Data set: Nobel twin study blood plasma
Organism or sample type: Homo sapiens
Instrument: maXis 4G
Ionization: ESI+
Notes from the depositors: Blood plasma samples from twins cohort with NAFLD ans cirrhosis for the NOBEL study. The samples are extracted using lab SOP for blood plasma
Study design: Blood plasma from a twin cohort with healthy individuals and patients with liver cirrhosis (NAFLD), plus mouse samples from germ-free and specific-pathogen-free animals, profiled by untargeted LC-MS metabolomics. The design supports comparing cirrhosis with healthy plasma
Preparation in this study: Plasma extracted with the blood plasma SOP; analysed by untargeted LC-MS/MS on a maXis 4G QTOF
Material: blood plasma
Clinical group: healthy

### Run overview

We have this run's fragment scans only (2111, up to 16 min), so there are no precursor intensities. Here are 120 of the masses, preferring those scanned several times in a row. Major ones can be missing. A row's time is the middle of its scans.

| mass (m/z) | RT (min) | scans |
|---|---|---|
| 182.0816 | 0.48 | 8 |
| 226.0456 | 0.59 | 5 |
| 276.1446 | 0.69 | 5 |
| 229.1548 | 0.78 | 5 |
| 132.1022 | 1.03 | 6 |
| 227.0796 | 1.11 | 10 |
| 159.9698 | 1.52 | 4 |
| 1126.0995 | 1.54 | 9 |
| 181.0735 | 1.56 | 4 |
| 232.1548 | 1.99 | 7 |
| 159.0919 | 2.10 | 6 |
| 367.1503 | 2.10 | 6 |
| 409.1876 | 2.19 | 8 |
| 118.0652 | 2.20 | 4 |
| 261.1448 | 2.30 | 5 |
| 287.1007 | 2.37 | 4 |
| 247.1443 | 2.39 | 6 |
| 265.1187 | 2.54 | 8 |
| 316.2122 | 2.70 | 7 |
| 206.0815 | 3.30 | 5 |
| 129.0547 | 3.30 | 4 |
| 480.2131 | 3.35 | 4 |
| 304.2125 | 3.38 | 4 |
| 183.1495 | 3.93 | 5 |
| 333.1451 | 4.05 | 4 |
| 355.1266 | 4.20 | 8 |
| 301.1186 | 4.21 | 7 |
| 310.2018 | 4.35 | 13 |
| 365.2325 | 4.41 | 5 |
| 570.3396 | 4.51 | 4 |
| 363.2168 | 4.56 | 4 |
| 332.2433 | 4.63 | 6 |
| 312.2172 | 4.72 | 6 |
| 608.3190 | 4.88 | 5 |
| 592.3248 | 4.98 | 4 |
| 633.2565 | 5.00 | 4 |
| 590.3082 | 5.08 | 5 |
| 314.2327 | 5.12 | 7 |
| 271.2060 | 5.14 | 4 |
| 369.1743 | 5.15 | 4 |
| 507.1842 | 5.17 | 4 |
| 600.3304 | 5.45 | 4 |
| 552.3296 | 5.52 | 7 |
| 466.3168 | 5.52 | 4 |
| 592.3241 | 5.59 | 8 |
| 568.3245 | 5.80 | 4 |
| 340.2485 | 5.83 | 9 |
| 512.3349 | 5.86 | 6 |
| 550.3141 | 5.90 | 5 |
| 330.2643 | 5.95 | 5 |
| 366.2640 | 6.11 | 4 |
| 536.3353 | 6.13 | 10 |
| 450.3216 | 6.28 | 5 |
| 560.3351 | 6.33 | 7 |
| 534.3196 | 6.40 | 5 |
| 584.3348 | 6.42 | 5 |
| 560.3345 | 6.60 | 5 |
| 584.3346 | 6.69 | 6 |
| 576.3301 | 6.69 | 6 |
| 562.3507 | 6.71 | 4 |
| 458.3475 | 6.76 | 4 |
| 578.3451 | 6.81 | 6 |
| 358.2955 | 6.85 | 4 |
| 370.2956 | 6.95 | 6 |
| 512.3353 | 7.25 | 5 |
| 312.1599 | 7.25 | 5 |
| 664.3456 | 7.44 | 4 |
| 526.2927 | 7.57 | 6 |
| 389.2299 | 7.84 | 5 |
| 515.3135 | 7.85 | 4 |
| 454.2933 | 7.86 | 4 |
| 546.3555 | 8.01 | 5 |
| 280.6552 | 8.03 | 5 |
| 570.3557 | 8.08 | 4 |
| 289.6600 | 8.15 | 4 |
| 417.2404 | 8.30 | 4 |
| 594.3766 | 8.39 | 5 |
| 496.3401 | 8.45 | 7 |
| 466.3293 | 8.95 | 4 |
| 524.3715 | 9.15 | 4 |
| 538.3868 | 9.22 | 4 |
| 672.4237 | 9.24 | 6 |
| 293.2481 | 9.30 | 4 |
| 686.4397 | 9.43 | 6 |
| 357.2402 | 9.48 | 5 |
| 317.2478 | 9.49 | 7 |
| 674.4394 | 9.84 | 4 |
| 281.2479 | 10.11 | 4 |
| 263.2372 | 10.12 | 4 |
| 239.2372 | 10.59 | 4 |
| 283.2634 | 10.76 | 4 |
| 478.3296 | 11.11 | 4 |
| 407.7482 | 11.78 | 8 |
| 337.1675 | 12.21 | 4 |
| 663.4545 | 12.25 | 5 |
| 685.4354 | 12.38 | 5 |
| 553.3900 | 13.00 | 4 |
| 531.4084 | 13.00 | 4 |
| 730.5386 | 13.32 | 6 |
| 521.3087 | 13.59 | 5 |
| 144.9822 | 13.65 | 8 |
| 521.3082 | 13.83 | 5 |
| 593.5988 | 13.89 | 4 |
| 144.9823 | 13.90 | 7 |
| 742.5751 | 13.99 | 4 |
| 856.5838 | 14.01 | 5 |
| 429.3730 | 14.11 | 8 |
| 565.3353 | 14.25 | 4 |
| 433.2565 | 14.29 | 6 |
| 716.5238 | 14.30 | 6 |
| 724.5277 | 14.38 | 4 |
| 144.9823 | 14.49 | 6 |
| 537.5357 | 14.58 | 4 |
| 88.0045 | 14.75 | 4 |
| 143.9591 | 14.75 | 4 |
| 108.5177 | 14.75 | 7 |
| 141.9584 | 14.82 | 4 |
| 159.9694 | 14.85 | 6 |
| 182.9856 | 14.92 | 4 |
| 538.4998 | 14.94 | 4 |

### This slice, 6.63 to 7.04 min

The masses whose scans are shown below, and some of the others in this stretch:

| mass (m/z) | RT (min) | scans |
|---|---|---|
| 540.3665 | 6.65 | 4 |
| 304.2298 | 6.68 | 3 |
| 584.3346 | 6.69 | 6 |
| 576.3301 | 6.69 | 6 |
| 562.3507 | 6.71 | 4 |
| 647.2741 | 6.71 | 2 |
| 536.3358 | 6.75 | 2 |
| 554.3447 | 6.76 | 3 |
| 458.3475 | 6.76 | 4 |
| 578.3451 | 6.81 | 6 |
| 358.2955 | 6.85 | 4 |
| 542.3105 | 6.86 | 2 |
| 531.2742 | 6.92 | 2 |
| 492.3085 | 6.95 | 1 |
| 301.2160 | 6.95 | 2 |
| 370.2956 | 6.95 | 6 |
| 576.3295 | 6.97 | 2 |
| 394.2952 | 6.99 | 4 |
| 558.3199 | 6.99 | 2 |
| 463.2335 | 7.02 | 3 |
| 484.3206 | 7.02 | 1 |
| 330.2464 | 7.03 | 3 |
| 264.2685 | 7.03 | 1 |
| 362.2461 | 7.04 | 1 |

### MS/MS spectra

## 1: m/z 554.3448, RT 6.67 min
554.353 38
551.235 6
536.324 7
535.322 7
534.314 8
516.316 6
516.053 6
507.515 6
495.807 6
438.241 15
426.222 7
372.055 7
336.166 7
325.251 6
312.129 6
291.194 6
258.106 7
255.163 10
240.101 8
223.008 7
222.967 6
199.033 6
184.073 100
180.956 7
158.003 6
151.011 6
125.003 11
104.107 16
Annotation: Ion C26H53NO9P+, likely [M+H]+ of C26H52NO9P; structure open. Estimated probability 0.76. Class: Glycerophospholipids.
Annotated peaks:
  104.107: C5H14NO+
  240.101: C15H14NO2+
  325.251: C23H33O+
  438.241: C23H37NO5P+

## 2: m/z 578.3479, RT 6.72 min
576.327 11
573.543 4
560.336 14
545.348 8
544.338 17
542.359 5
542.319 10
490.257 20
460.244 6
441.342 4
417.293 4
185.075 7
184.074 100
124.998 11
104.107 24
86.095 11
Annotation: Tentatively the lipid PC 20:2;O (C28H52NO9P, [M+H]+). This scan alone may not settle the call. Estimated probability 0.60.
Annotated peaks:
  104.107: C5H14NO+
  460.244: C22H39NO7P+ (loss of C6H14O2)
  490.257: C23H41NO8P+ (loss of C5H12O)
  560.336: C28H51NO8P+ (loss of H2O)

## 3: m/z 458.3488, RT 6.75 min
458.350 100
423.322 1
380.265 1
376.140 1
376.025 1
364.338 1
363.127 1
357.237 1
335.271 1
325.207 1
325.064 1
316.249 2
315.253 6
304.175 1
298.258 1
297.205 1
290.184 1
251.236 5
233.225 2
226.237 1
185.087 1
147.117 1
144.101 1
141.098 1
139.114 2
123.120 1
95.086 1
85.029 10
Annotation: Fragments are those of a acylcarnitine. Mass fits CAR 18:1;O2, C25H47NO6, as [M+H]+. The places of the oxygens and of any double bond are not determined.
Annotated peaks:
  85.029: C4H5O2+
  95.086: C7H11+
  144.101: C7H14NO2+
  147.117: C11H15+
  251.236: C17H31O+
  297.205: C17H29O4+ (loss of C8H19NO2)
  304.175: C14H26NO6+ (loss of C11H22)
  315.253: C18H35O4+ (loss of C7H13NO2)
  316.249: C17H34NO4+ (loss of C8H14O2)
  458.350: precursor

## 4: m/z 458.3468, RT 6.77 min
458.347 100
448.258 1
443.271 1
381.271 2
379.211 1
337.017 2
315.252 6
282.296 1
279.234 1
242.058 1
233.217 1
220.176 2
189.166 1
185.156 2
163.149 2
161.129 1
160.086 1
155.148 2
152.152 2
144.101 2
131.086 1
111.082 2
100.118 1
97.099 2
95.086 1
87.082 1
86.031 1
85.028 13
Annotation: CAR 18:1;O2, C25H47NO6, [M+H]+; acylcarnitine by its class-specific fragments. The places of the oxygens and of any double bond are not determined.
Annotated peaks:
  85.028: C4H5O2+
  95.086: C7H11+
  131.086: C10H11+
  144.101: C7H14NO2+
  163.149: C12H19+
  315.252: C18H35O4+ (loss of C7H13NO2)
  458.347: precursor

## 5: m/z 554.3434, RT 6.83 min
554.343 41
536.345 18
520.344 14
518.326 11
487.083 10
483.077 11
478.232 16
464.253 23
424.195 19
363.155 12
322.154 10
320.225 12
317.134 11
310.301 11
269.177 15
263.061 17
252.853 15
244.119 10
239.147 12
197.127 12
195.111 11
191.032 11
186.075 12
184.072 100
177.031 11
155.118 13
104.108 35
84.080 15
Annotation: Tentative composition C26H53NO9P+. This scan alone may not settle the call.

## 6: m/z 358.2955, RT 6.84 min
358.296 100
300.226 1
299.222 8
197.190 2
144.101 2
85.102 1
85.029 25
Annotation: acylcarnitine; CAR 13:0; C20H39NO4; [M+H]+.
Annotated peaks:
  85.029: C4H5O2+
  197.190: C13H25O+ (loss of C7H15NO3)
  299.222: C17H31O4+ (loss of C3H9N)
  358.296: precursor

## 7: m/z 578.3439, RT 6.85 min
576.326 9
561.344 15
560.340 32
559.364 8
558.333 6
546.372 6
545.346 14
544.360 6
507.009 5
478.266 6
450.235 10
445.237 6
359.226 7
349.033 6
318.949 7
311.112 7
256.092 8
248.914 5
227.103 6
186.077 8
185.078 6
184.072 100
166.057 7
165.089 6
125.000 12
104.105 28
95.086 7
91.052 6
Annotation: Tentatively the lipid PC 20:2;O (C28H52NO9P, [M+H]+). This scan alone may not settle the call. Estimated probability 0.54.
Annotated peaks:
  95.086: C7H11+
  125.000: C2H6O4P+

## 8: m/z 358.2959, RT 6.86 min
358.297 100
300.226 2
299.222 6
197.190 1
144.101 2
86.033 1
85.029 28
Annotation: CAR 13:0, C20H39NO4, [M+H]+; acylcarnitine by its class-specific fragments.
Annotated peaks:
  85.029: C4H5O2+
  144.101: C7H14NO2+
  197.190: C13H25O+ (loss of C7H15NO3)
  299.222: C17H31O4+ (loss of C3H9N)
  358.297: precursor

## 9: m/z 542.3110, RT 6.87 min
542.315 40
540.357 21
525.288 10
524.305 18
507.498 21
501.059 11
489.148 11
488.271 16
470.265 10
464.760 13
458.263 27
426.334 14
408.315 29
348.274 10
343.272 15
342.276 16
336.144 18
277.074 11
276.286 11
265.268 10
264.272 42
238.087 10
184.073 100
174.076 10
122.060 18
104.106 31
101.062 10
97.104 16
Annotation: Low-mass fragments fit 174.076 C7H12NO4+, 122.060 C7H8NO+. No formula scored well. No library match.

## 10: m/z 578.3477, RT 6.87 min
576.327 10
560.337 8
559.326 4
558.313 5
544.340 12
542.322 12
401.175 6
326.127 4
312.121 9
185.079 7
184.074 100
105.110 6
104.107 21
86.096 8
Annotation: Tentatively the lipid PC 20:2;O (C28H52NO9P, [M+H]+). This scan alone may not settle the call. Estimated probability 0.53.
Annotated peaks:
  86.096: C5H12N+
  104.107: C5H14NO+
  312.121: C11H23NO7P+
  542.322: C28H49NO7P+ (loss of 2 H2O)

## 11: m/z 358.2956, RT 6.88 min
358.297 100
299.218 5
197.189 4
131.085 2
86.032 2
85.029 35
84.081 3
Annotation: Ion formula C20H40NO4+; adduct and structure open. This scan alone may not settle the call. Estimated probability 0.95.
Annotated peaks:
  84.081: C5H10N+
  85.029: C4H5O2+
  131.085: C10H11+
  197.189: C13H25O+ (loss of C7H15NO3)
  358.297: precursor

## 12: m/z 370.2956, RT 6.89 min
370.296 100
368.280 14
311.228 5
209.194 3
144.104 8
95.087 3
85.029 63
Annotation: Ion formula C21H40NO4+; adduct and structure open. Estimated probability 1.00.
Annotated peaks:
  85.029: C4H5O2+
  370.296: precursor

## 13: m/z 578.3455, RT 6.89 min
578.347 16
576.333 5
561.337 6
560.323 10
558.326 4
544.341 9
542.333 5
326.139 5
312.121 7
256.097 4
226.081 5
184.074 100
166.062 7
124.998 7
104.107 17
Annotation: Tentatively the lipid PC 20:2;O (C28H52NO9P, [M+H]+). Estimated probability 0.58.
Annotated peaks:
  104.107: C5H14NO+
  166.062: C5H13NO3P+
  256.097: C15H14NO3+
  312.121: C11H23NO7P+
  578.347: precursor

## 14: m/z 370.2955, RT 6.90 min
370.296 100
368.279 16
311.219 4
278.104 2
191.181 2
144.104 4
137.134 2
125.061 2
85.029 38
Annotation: Ion formula C21H40NO4+; adduct and structure open. Estimated probability 1.00.
Annotated peaks:
  85.029: C4H5O2+
  370.296: precursor

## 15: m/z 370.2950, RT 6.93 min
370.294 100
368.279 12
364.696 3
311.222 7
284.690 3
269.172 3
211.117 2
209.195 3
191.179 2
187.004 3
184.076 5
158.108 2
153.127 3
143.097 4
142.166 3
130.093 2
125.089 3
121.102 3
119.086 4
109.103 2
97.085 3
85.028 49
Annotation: Ion formula C21H40NO4+; adduct and structure open. Estimated probability 0.99.
Annotated peaks:
  85.028: C4H5O2+
  119.086: C9H11+
  153.127: C10H17O+
  191.179: C14H23+ (loss of C7H17NO4)
  311.222: C18H31O4+ (loss of C3H9N)
  370.294: precursor

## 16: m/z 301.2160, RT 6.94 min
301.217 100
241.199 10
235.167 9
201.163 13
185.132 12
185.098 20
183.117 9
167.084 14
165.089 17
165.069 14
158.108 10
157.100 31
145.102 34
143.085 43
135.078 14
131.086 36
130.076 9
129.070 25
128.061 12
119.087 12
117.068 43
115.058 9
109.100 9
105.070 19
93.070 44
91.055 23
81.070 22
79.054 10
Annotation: Ion formula C20H29O2+; adduct and structure open. Estimated probability 1.00.
Candidates for C20H28O2 [M+H]+, with the chance of each:
  Norgesterone, C=CC1(O)CCC2C3CCC4=C(CCC(=O)C4)C3CCC21C (0.07)
  Etynodiol, C#CC1(O)CCC2C3CCC4=CC(O)CCC4C3CCC21C (0.04)
  something else (0.89)
Annotated peaks:
  79.054: C6H7+
  81.070: C6H9+
  91.055: C7H7+
  93.070: C7H9+
  105.070: C8H9+ (loss of C12H20O2)
  109.100: C8H13+ (loss of C12H16O2)
  129.070: C10H9+ (loss of C10H20O2)
  131.086: C10H11+ (loss of C10H18O2)
  143.085: C11H11+ (loss of C9H18O2)
  145.102: C11H13+ (loss of C9H16O2)
  157.100: C12H13+ (loss of C8H16O2)
  165.069: C13H9+
  183.117: C14H15+ (loss of C6H14O2)
  185.132: C14H17+ (loss of C6H12O2)
  201.163: C15H21+ (loss of C5H8O2)
  301.217: precursor

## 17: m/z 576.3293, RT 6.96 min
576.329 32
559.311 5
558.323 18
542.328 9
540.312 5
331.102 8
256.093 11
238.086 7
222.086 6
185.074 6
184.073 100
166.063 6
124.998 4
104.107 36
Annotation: Ion C28H51NO9P+, likely [M+H]+ of C28H50NO9P; structure open. This scan alone may not settle the call. Estimated probability 0.72.
Annotated peaks:
  104.107: C5H14NO+
  166.063: C5H13NO3P+
  238.086: C15H12NO2+
  576.329: precursor

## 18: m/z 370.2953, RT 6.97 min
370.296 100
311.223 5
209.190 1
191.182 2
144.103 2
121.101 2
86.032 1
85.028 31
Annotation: Level 3: CAR 14:1 | C21H39NO4 | [M+H]+. The chain is known only by its carbons and double bonds.
Annotated peaks:
  85.028: C4H5O2+
  121.101: C9H13+
  209.190: C14H25O+ (loss of C7H15NO3)
  370.296: precursor

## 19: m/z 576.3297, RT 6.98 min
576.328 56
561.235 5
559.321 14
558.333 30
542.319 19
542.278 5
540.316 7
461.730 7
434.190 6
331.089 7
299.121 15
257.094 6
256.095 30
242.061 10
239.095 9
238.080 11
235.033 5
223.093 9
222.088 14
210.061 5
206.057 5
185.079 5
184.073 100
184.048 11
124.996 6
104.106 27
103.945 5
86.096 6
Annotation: Ion C28H51NO9P+, likely [M+H]+ of C28H50NO9P; structure open. Estimated probability 0.77.
Annotated peaks:
  86.096: C5H12N+
  104.106: C5H14NO+
  206.057: C7H13NO4P+
  222.088: C8H17NO4P+
  256.095: C8H19NO6P+
  257.094: C12H18O4P+
  576.328: precursor

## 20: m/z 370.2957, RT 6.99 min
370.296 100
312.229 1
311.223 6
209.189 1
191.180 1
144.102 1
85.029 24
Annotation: acylcarnitine; CAR 14:1; C21H39NO4; [M+H]+. Double-bond position and branching are not determined.
Annotated peaks:
  85.029: C4H5O2+
  144.102: C7H14NO2+
  191.180: C14H23+ (loss of C7H17NO4)
  209.189: C14H25O+ (loss of C7H15NO3)
  370.296: precursor

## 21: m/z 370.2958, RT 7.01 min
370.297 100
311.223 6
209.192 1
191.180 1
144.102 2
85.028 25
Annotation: Fragments are those of a acylcarnitine. Mass fits CAR 14:1, C21H39NO4, as [M+H]+.
Annotated peaks:
  85.028: C4H5O2+
  144.102: C7H14NO2+
  191.180: C14H23+ (loss of C7H17NO4)
  311.223: C18H31O4+ (loss of C3H9N)
  370.297: precursor

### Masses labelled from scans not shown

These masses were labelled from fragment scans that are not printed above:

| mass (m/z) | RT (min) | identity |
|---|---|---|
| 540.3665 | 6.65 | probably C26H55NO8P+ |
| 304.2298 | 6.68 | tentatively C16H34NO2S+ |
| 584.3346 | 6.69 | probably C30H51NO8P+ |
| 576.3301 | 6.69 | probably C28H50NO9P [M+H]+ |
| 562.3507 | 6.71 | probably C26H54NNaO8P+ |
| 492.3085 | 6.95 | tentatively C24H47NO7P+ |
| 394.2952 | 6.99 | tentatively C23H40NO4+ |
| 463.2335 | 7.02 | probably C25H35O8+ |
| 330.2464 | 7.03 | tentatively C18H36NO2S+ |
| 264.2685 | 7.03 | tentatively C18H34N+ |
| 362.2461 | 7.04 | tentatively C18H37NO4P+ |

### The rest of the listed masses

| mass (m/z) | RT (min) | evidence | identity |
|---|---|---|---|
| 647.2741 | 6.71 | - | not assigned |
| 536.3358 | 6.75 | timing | probably [M+H-H2O]+ of the molecule that gives 554.3447 (C26H52NO9P) |
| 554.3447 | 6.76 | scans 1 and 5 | probably C26H52NO9P [M+H]+ |
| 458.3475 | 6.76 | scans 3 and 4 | CAR 18:1;O2, C25H47NO6 [M+H]+ |
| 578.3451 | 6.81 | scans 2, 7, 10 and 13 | tentatively PC 20:2;O, C28H52NO9P [M+H]+ |
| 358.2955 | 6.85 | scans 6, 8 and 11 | CAR 13:0, C20H39NO4 [M+H]+ |
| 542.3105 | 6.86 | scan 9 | not assigned |
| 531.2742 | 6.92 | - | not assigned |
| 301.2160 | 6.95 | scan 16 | C20H29O2+ |
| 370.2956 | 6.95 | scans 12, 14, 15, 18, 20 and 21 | CAR 14:1, C21H39NO4 [M+H]+ |
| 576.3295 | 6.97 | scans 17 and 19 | probably C28H50NO9P [M+H]+ |
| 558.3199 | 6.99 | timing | probably [M+H-H2O]+ of the molecule that gives 576.3295 (C28H50NO9P) |
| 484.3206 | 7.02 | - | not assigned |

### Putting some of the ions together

- At 6.76 min, 2 masses probably come from one molecule, C26H52NO9P: 554.3447 [M+H]+ and 536.3358 [M+H-H2O]+.
- At 6.97 min, 2 masses probably come from one molecule, C28H50NO9P: 576.3295 [M+H]+ and 558.3199 [M+H-H2O]+.